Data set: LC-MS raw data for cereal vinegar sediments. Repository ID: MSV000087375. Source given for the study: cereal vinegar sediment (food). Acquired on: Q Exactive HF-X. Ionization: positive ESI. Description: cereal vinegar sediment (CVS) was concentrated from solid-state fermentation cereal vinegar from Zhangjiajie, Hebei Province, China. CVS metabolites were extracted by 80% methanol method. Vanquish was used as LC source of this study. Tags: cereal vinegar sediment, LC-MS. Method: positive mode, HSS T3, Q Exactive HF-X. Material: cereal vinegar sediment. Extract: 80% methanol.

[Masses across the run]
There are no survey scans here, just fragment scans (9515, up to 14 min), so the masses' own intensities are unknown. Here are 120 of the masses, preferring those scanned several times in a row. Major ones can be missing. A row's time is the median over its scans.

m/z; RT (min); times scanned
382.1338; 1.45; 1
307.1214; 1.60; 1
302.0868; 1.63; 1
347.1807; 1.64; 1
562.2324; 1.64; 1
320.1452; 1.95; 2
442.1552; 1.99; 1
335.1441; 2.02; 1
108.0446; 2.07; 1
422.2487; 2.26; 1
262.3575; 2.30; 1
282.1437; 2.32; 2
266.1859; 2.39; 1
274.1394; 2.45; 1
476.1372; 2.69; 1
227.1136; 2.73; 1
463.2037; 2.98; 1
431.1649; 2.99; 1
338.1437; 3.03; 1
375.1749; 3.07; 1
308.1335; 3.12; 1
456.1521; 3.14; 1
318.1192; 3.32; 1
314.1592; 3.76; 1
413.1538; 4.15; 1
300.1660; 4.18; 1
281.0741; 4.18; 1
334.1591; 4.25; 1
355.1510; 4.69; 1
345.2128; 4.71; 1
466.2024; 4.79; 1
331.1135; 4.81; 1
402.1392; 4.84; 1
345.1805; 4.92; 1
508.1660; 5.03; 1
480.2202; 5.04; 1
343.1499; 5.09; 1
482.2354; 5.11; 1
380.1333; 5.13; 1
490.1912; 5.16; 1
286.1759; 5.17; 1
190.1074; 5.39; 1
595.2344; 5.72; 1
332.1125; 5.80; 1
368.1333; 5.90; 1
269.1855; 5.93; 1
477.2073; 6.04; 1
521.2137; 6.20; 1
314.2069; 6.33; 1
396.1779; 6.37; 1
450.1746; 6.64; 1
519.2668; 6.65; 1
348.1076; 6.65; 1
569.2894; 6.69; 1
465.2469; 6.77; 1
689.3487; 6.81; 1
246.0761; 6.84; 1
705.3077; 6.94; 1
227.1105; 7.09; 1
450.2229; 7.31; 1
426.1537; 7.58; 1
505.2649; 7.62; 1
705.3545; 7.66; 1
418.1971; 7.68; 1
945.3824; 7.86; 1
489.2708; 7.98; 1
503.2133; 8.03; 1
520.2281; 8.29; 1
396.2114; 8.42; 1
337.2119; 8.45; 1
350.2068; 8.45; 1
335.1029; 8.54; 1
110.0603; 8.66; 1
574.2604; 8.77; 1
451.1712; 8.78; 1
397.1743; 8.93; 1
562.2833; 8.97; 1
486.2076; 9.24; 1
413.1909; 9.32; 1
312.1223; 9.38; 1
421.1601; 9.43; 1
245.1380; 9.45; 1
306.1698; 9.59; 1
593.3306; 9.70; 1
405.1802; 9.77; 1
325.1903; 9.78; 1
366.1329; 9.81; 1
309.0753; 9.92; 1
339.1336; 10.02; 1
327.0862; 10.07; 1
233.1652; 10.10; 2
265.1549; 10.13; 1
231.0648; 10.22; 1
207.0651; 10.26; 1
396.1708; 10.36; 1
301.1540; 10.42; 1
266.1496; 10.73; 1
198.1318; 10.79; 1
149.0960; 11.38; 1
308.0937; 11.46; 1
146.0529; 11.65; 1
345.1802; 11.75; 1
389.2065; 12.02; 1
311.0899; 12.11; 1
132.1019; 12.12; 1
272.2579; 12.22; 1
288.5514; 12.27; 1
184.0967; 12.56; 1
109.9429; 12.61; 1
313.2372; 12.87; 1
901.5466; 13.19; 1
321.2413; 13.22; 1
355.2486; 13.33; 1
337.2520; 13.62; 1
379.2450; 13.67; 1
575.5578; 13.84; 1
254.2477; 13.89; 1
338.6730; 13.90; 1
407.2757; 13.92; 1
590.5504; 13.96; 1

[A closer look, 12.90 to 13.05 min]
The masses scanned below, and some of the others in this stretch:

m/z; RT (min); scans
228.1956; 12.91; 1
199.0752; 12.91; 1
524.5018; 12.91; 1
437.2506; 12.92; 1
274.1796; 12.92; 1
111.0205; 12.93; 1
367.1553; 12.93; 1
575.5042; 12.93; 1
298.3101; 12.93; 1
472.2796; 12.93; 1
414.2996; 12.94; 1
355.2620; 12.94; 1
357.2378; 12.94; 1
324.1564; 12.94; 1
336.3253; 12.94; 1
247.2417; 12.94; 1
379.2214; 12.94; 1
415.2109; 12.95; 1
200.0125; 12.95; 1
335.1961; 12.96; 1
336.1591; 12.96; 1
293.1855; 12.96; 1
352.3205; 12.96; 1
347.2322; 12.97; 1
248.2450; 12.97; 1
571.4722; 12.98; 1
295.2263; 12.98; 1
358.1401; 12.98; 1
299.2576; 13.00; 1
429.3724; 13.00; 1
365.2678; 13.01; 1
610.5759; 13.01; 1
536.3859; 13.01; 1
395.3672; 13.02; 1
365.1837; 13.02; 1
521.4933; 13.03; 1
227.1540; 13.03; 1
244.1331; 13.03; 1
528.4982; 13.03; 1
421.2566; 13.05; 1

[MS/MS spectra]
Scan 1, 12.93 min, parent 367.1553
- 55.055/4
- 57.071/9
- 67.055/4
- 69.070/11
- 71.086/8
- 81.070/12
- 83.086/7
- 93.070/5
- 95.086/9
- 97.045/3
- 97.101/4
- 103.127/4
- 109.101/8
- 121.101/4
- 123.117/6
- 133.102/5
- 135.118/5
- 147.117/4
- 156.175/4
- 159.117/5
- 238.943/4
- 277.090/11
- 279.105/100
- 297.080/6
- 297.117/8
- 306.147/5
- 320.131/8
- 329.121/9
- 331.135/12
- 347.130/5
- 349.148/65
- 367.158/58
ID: Precursor loses H2O to 349.148. Formula candidates: C23H19N4O+ 0.64; C20H20FN4O2+ 0.36. If right, neutral C23H18N4O, [M+H]+. Under C23H19N4O+: peaks explained: 349.148 C23H17N4+, 95.086 C7H11+, 93.070 C7H9+, 81.070 C6H9+, 69.070 C5H9+, 67.055 C5H7+, 57.071 C4H9+.

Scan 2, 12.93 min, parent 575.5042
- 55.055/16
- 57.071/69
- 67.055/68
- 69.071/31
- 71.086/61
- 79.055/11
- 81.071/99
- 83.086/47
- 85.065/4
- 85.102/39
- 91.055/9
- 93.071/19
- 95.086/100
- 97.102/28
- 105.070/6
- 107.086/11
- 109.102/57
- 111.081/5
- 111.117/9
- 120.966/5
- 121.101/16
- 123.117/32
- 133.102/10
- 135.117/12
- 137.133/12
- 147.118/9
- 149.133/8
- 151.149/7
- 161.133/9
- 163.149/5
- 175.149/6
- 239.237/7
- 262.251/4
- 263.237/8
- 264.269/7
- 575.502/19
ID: Likely formula C37H68O5 ([M+H-H2O]+, ion C37H67O4+). Estimated probability 0.95. Likely class: Glycerolipids.
Annotated peaks:
55.055: C4H7+
57.071: C4H9+
67.055: C5H7+
69.071: C5H9+
71.086: C5H11+
79.055: C6H7+
81.071: C6H9+
83.086: C6H11+
85.102: C6H13+
91.055: C7H7+
93.071: C7H9+
95.086: C7H11+
97.102: C7H13+
105.070: C8H9+
107.086: C8H11+
109.102: C8H13+
111.081: C7H11O+
111.117: C8H15+
121.101: C9H13+
123.117: C9H15+
133.102: C10H13+
135.117: C10H15+
137.133: C10H17+
147.118: C11H15+
149.133: C11H17+
151.149: C11H19+
161.133: C12H17+
163.149: C12H19+
175.149: C13H19+
239.237: C16H31O+
575.502: C37H67O4+ precursor

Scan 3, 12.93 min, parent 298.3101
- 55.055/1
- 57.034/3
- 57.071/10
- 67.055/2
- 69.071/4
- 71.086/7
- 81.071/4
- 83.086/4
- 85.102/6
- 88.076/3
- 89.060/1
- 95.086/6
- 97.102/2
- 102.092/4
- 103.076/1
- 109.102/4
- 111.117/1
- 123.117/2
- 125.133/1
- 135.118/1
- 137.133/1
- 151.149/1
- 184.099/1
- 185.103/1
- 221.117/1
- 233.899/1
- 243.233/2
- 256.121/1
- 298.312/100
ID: Likely formula C19H39NO ([M+H]+, ion C19H40NO+). Estimated probability 0.85.
Annotated peaks:
55.055: C4H7+
57.034: C3H5O+
57.071: C4H9+
67.055: C5H7+
69.071: C5H9+
71.086: C5H11+
81.071: C6H9+
83.086: C6H11+
85.102: C6H13+
88.076: C4H10NO+
95.086: C7H11+
97.102: C7H13+
102.092: C5H12NO+ loss of C14H28
109.102: C8H13+
111.117: C8H15+ loss of C11H25NO
123.117: C9H15+
125.133: C9H17+ loss of C10H23NO
135.118: C10H15+
137.133: C10H17+
151.149: C11H19+
298.312: C19H40NO+ precursor

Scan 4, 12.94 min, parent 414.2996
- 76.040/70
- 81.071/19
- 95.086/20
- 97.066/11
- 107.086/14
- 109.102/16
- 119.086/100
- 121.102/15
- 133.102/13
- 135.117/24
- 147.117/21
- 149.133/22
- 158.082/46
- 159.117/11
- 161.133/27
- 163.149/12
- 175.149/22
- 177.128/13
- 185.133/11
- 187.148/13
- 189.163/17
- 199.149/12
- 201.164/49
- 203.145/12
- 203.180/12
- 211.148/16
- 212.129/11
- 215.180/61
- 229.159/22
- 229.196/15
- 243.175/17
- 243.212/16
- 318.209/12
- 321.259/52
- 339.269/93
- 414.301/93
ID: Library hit: Glycoursodeoxycholic acid; C26H43NO5; [M+H-2H2O]+; CC(CCC(=O)NCC(=O)O)C1CCC2C3C(O)CC4CC(O)CCC4(C)C3CCC12C.
Annotated peaks:
76.040: C2H6NO2+
81.071: C6H9+
95.086: C7H11+
107.086: C8H11+
109.102: C8H13+
119.086: C9H11+
121.102: C9H13+
133.102: C10H13+
135.117: C10H15+
147.117: C11H15+
149.133: C11H17+
158.082: C7H12NO3+
159.117: C12H15+
161.133: C12H17+
163.149: C12H19+
175.149: C13H19+
177.128: C12H17O+
185.133: C14H17+
187.148: C14H19+
199.149: C15H19+
201.164: C15H21+
203.145: C14H19O+
203.180: C15H23+
211.148: C16H19+
215.180: C16H23+ loss of C10H17NO3
229.159: C16H21O+ loss of C10H19NO2
229.196: C17H25+ loss of C9H15NO3
243.212: C18H27+ loss of C8H13NO3
321.259: C24H33+ loss of C2H7NO3
339.269: C24H35O+ loss of C2H5NO2
414.301: C26H40NO3+ precursor

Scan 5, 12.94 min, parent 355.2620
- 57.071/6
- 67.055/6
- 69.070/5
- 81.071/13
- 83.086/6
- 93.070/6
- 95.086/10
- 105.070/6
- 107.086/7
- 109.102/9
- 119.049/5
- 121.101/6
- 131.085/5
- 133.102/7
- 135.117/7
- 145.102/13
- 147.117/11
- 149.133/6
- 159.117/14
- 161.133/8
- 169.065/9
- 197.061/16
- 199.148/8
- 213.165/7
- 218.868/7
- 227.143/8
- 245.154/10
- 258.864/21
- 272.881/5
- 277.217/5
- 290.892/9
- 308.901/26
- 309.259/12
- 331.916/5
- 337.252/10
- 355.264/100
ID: Likely formula C24H38O4 ([M+H-2H2O]+, ion C24H35O2+). Estimated probability 0.77.
Annotated peaks:
57.071: C4H9+
67.055: C5H7+
69.070: C5H9+
81.071: C6H9+
83.086: C6H11+
93.070: C7H9+
95.086: C7H11+
105.070: C8H9+
107.086: C8H11+
109.102: C8H13+
119.049: C8H7O+
121.101: C9H13+
131.085: C10H11+
133.102: C10H13+
135.117: C10H15+
145.102: C11H13+
147.117: C11H15+
149.133: C11H17+
159.117: C12H15+ loss of C12H20O2
161.133: C12H17+ loss of C12H18O2
169.065: C12H9O+ loss of C12H26O
213.165: C16H21+ loss of C8H14O2
277.217: C18H29O2+ loss of C6H6
309.259: C23H33+ loss of CH2O2
355.264: C24H35O2+ precursor

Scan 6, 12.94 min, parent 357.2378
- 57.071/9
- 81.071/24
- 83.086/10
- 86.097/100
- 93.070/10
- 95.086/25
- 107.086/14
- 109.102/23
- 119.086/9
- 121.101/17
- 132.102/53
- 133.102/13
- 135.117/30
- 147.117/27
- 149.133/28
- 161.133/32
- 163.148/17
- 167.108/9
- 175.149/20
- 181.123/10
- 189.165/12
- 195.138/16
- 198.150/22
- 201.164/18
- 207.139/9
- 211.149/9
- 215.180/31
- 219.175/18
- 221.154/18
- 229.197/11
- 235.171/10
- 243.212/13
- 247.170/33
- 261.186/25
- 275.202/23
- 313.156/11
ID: Formula candidates: C18H33N2O5+ 0.58. If right, neutral C18H32N2O5, [M+H]+. Under C18H33N2O5+: fragments: 261.186 C17H25O2+, 247.170 C16H23O2+, 229.197 C17H25+, 221.154 C14H21O2+, 219.175 C15H23O+, 215.180 C16H23+, 211.149 C16H19+, 207.139 C13H19O2+, 201.164 C15H21+, 198.150 C11H20NO2+, 195.138 C12H19O2+, 189.165 C14H21+, 181.123 C11H17O2+, 175.149 C13H19+, 167.108 C10H15O2+, 163.148 C12H19+, 161.133 C12H17+, 149.133 C11H17+, 147.117 C11H15+, 135.117 C10H15+, 133.102 C10H13+, 132.102 C6H14NO2+, 121.101 C9H13+, 119.086 C9H11+, 109.102 C8H13+, 107.086 C8H11+, 95.086 C7H11+, 93.070 C7H9+, 86.097 C5H12N+, 83.086 C6H11+, 81.071 C6H9+, 57.071 C4H9+.

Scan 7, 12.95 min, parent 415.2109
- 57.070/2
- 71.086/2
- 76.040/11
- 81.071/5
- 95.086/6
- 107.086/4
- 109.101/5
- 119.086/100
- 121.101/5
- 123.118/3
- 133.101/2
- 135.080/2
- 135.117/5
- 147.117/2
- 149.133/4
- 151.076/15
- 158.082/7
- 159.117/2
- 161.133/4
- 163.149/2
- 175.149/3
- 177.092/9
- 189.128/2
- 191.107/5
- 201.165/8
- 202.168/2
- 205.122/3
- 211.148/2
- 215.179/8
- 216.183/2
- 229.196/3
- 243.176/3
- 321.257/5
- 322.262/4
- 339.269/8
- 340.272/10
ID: Likely formula C24H30O6 ([M+H]+, ion C24H31O6+). Estimated probability 0.75.
Annotated peaks:
81.071: C6H9+
95.086: C7H11+
109.101: C8H13+
119.086: C9H11+
121.101: C9H13+
135.117: C10H15+
151.076: C9H11O2+
177.092: C11H13O2+
191.107: C12H15O2+
201.165: C15H21+
Possible structures for C24H30O6 [M+H]+ (probability):
Eplerenone, COC(=O)C1C=C2CC(=O)CCC2(C)C23OC2CC2(C)C(CCC24CCC(=O)O4)C13 (18%)
CCc1ccc(C2OC3COC(c4ccc(CC)cc4)OC3C(C(O)CO)O2)cc1 (4%)
Dimethyldibenzylidene sorbitol, Cc1ccc(C2OC3COC(c4ccc(C)c(C)c4)OC3C(C(O)CO)O2)cc1C (4%)
not listed (74%)

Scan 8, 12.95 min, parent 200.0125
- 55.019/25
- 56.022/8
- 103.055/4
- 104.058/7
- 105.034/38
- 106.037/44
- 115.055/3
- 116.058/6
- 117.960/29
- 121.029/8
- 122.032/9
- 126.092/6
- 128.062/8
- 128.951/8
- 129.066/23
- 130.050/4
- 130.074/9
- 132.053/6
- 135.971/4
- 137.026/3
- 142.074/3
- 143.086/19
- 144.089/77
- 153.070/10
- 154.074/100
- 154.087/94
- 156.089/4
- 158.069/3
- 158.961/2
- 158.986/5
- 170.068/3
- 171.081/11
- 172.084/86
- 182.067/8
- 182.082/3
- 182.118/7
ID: By mass alone: 55.019 C3H3O+.

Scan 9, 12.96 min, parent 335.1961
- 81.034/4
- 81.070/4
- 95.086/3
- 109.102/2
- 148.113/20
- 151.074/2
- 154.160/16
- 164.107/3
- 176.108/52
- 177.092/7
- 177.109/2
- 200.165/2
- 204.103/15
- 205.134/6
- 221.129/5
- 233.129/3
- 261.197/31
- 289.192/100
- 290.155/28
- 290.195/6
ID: Best ion formula, uncertain: C18H27N2O4+. Estimated probability 0.56.
Annotated peaks:
81.034: C5H5O+
148.113: C10H14N+ loss of C8H13NO4
154.160: C10H20N+ loss of C8H7NO4
176.108: C11H14NO+ loss of C7H13NO3
177.092: C11H13O2+ loss of C7H14N2O2
204.103: C12H14NO2+ loss of C6H13NO2
205.134: C12H17N2O+ loss of C6H10O3
221.129: C12H17N2O2+ loss of C6H10O2
261.197: C16H25N2O+ loss of C2H2O3
289.192: C17H25N2O2+ loss of CH2O2

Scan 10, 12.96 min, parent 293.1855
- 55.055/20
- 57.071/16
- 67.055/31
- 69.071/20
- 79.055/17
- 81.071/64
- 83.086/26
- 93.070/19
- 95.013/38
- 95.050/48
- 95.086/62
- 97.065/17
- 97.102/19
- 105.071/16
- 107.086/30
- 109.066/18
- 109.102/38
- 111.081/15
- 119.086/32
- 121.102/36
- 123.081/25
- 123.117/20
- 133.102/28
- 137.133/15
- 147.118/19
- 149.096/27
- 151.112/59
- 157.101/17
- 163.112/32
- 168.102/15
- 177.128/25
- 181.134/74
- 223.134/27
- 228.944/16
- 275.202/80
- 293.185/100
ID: By mass alone: 157.101 C12H13+, 151.112 C10H15O+, 149.096 C10H13O+, 147.118 C11H15+, 137.133 C10H17+, 133.102 C10H13+, 123.117 C9H15+, 123.081 C8H11O+, 121.102 C9H13+, 119.086 C9H11+, 111.081 C7H11O+, 109.102 C8H13+, 109.066 C7H9O+, 107.086 C8H11+, 105.071 C8H9+, 97.102 C7H13+, 97.065 C6H9O+, 95.086 C7H11+, 95.050 C6H7O+, 95.013 C5H3O2+, 93.070 C7H9+, 83.086 C6H11+, 81.071 C6H9+, 79.055 C6H7+, 67.055 C5H7+, 57.071 C4H9+, 55.055 C4H7+.

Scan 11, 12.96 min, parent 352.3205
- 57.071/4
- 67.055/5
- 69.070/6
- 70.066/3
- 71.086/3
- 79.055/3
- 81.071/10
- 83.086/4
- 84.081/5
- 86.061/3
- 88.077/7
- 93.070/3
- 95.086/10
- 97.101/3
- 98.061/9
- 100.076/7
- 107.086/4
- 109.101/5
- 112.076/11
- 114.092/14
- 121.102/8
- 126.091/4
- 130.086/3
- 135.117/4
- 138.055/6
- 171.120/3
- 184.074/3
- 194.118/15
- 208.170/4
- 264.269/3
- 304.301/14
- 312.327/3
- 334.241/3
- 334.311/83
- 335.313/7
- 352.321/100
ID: Composition C22H42NO2+; not identified further. Estimated probability 0.99.
Annotated peaks:
57.071: C4H9+
67.055: C5H7+
69.070: C5H9+
70.066: C4H8N+
81.071: C6H9+
83.086: C6H11+
84.081: C5H10N+
86.061: C4H8NO+
88.077: C4H10NO+
95.086: C7H11+
98.061: C5H8NO+
100.076: C5H10NO+
107.086: C8H11+
109.101: C8H13+
112.076: C6H10NO+
114.092: C6H12NO+
121.102: C9H13+
126.091: C7H12NO+
135.117: C10H15+
208.170: C13H22NO+ loss of C9H20O
264.269: C18H34N+ loss of C4H8O2
304.301: C21H38N+ loss of CH4O2
334.311: C22H40NO+ loss of H2O
352.321: C22H42NO2+ precursor

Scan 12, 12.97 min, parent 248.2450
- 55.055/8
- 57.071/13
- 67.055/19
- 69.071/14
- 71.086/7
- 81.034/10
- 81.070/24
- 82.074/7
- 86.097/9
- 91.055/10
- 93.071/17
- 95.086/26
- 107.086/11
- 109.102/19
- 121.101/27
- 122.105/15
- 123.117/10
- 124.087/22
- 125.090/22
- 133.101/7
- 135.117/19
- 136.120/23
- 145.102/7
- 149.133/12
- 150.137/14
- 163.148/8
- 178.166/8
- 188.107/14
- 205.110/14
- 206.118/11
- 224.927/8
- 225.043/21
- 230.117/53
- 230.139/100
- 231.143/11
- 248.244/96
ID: Unassigned.

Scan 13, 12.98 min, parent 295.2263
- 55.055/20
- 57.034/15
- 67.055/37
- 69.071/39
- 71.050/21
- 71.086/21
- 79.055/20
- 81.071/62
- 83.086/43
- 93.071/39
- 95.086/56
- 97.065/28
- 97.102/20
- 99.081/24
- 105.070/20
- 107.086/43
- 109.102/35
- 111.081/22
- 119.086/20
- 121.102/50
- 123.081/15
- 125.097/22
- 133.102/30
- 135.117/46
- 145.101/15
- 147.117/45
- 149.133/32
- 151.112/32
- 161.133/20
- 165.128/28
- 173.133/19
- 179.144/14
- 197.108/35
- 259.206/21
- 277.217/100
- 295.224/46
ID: Composition C18H31O3+; not identified further. Estimated probability 1.00.
Annotated peaks:
55.055: C4H7+
57.034: C3H5O+
67.055: C5H7+
69.071: C5H9+
71.050: C4H7O+
71.086: C5H11+
79.055: C6H7+
81.071: C6H9+
83.086: C6H11+
93.071: C7H9+
95.086: C7H11+
97.065: C6H9O+ loss of C12H22O2
97.102: C7H13+ loss of C11H18O3
99.081: C6H11O+ loss of C12H20O2
105.070: C8H9+ loss of C10H22O3
107.086: C8H11+ loss of C10H20O3
109.102: C8H13+ loss of C10H18O3
111.081: C7H11O+ loss of C11H20O2
119.086: C9H11+ loss of C9H20O3
121.102: C9H13+ loss of C9H18O3
123.081: C8H11O+ loss of C10H20O2
125.097: C8H13O+ loss of C10H18O2
133.102: C10H13+ loss of C8H18O3
135.117: C10H15+ loss of C8H16O3
145.101: C11H13+
147.117: C11H15+ loss of C7H16O3
149.133: C11H17+ loss of C7H14O3
151.112: C10H15O+ loss of C8H16O2
161.133: C12H17+ loss of C6H14O3
165.128: C11H17O+ loss of C7H14O2
179.144: C12H19O+ loss of C6H12O2
277.217: C18H29O2+ loss of H2O

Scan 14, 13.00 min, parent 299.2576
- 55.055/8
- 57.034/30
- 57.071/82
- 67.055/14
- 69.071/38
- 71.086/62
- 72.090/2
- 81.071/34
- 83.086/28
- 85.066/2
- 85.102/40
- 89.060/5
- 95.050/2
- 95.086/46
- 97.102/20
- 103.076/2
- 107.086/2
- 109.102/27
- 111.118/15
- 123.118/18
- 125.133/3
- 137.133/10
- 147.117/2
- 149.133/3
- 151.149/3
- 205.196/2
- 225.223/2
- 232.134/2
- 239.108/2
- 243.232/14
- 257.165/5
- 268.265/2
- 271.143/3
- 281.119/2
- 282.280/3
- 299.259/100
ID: Composition C18H35O3+; not identified further. Estimated probability 1.00. Likely class: Glycerolipids.
Annotated peaks:
55.055: C4H7+
57.034: C3H5O+
57.071: C4H9+
67.055: C5H7+
69.071: C5H9+
71.086: C5H11+
81.071: C6H9+
83.086: C6H11+
85.102: C6H13+
95.086: C7H11+
97.102: C7H13+
109.102: C8H13+ loss of C10H22O3
111.118: C8H15+ loss of C10H20O3
123.118: C9H15+ loss of C9H20O3
137.133: C10H17+ loss of C8H18O3
149.133: C11H17+
243.232: C15H31O2+ loss of C3H4O
299.259: C18H35O3+ precursor

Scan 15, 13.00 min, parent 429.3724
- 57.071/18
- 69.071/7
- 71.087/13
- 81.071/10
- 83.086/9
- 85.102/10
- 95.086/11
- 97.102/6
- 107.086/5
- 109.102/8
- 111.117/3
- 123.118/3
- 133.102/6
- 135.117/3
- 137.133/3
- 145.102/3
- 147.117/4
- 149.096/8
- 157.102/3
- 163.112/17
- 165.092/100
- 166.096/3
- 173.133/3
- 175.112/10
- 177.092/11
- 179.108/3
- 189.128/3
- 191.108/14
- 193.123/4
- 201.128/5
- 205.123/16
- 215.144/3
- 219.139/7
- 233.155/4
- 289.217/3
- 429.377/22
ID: Composition C29H49O2+; not identified further. Estimated probability 0.99.
Annotated peaks:
57.071: C4H9+
69.071: C5H9+
71.087: C5H11+
81.071: C6H9+
83.086: C6H11+
85.102: C6H13+
95.086: C7H11+
97.102: C7H13+
107.086: C8H11+
109.102: C8H13+
133.102: C10H13+
149.096: C10H13O+
163.112: C11H15O+
165.092: C10H13O2+
175.112: C12H15O+
177.092: C11H13O2+
191.108: C12H15O2+
193.123: C12H17O2+
201.128: C14H17O+
205.123: C13H17O2+
219.139: C14H19O2+
429.377: C29H49O2+ precursor

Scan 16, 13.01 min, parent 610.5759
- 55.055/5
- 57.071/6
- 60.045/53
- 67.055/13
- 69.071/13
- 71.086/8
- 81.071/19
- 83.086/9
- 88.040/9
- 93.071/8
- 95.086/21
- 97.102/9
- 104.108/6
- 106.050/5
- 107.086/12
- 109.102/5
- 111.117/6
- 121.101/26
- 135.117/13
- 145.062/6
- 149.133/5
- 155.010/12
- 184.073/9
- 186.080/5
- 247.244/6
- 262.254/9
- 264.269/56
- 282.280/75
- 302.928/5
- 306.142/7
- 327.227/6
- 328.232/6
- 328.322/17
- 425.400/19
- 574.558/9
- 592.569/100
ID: Likely the lipid Cer 38:1;O3 (C38H75NO4, [M+H]+). Estimated probability 0.89.
Annotated peaks:
55.055: C4H7+
57.071: C4H9+
60.045: C2H6NO+
67.055: C5H7+
69.071: C5H9+
71.086: C5H11+
81.071: C6H9+
83.086: C6H11+
88.040: C3H6NO2+
93.071: C7H9+
95.086: C7H11+
97.102: C7H13+
104.108: C5H14NO+
106.050: C3H8NO3+
107.086: C8H11+
109.102: C8H13+
111.117: C8H15+
121.101: C9H13+
135.117: C10H15+
149.133: C11H17+
247.244: C18H31+
262.254: C18H32N+
264.269: C18H34N+
282.280: C18H36NO+
328.322: C20H42NO2+
425.400: C27H53O3+ loss of C11H23NO
574.558: C38H72NO2+ loss of 2 H2O
592.569: C38H74NO3+ loss of H2O

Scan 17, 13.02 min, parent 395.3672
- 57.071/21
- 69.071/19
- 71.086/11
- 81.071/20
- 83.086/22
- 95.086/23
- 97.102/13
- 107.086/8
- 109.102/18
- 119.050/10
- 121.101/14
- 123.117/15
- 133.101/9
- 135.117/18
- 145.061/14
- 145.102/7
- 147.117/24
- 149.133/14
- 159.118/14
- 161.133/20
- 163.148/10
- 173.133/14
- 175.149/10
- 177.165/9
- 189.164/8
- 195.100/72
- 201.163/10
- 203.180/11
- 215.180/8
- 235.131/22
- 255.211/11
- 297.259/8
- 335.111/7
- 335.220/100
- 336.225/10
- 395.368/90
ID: By mass alone: 173.133 C13H17+, 163.148 C12H19+, 161.133 C12H17+, 159.118 C12H15+, 149.133 C11H17+, 147.117 C11H15+, 145.102 C11H13+, 145.061 C5H9N2O3+, 135.117 C10H15+, 133.101 C10H13+, 123.117 C9H15+, 121.101 C9H13+, 109.102 C8H13+, 107.086 C8H11+, 97.102 C7H13+, 95.086 C7H11+, 83.086 C6H11+, 81.071 C6H9+, 71.086 C5H11+, 69.071 C5H9+, 57.071 C4H9+.

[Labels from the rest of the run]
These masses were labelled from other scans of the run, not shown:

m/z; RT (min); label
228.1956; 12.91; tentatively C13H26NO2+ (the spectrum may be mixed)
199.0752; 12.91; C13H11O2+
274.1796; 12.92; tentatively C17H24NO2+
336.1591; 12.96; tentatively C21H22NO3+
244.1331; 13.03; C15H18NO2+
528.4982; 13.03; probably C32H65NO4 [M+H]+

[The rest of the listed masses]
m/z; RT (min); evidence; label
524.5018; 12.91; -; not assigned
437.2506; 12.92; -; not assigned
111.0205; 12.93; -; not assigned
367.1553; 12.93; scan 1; not assigned
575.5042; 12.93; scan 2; probably C37H68O5 [M+H-H2O]+
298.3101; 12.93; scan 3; probably C19H39NO [M+H]+
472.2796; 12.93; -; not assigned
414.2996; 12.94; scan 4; putatively Glycoursodeoxycholic acid, C26H43NO5 [M+H-2H2O]+
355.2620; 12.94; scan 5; probably C24H38O4 [M+H-2H2O]+
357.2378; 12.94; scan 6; not assigned
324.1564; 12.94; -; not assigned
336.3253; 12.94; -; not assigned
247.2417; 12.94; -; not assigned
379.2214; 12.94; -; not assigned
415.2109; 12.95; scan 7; probably C24H30O6 [M+H]+
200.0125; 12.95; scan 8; not assigned
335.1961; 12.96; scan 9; tentatively C18H27N2O4+
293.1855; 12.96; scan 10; not assigned
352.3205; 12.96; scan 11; C22H42NO2+
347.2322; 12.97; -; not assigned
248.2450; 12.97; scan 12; not assigned
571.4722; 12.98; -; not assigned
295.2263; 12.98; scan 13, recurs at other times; C18H31O3+ (perhaps background, or a peak's tail)
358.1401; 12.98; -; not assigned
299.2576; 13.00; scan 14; C18H35O3+
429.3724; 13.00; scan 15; C29H49O2+
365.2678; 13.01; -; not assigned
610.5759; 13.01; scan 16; likely Cer 38:1;O3, C38H75NO4 [M+H]+
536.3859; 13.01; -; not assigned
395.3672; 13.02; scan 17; not assigned
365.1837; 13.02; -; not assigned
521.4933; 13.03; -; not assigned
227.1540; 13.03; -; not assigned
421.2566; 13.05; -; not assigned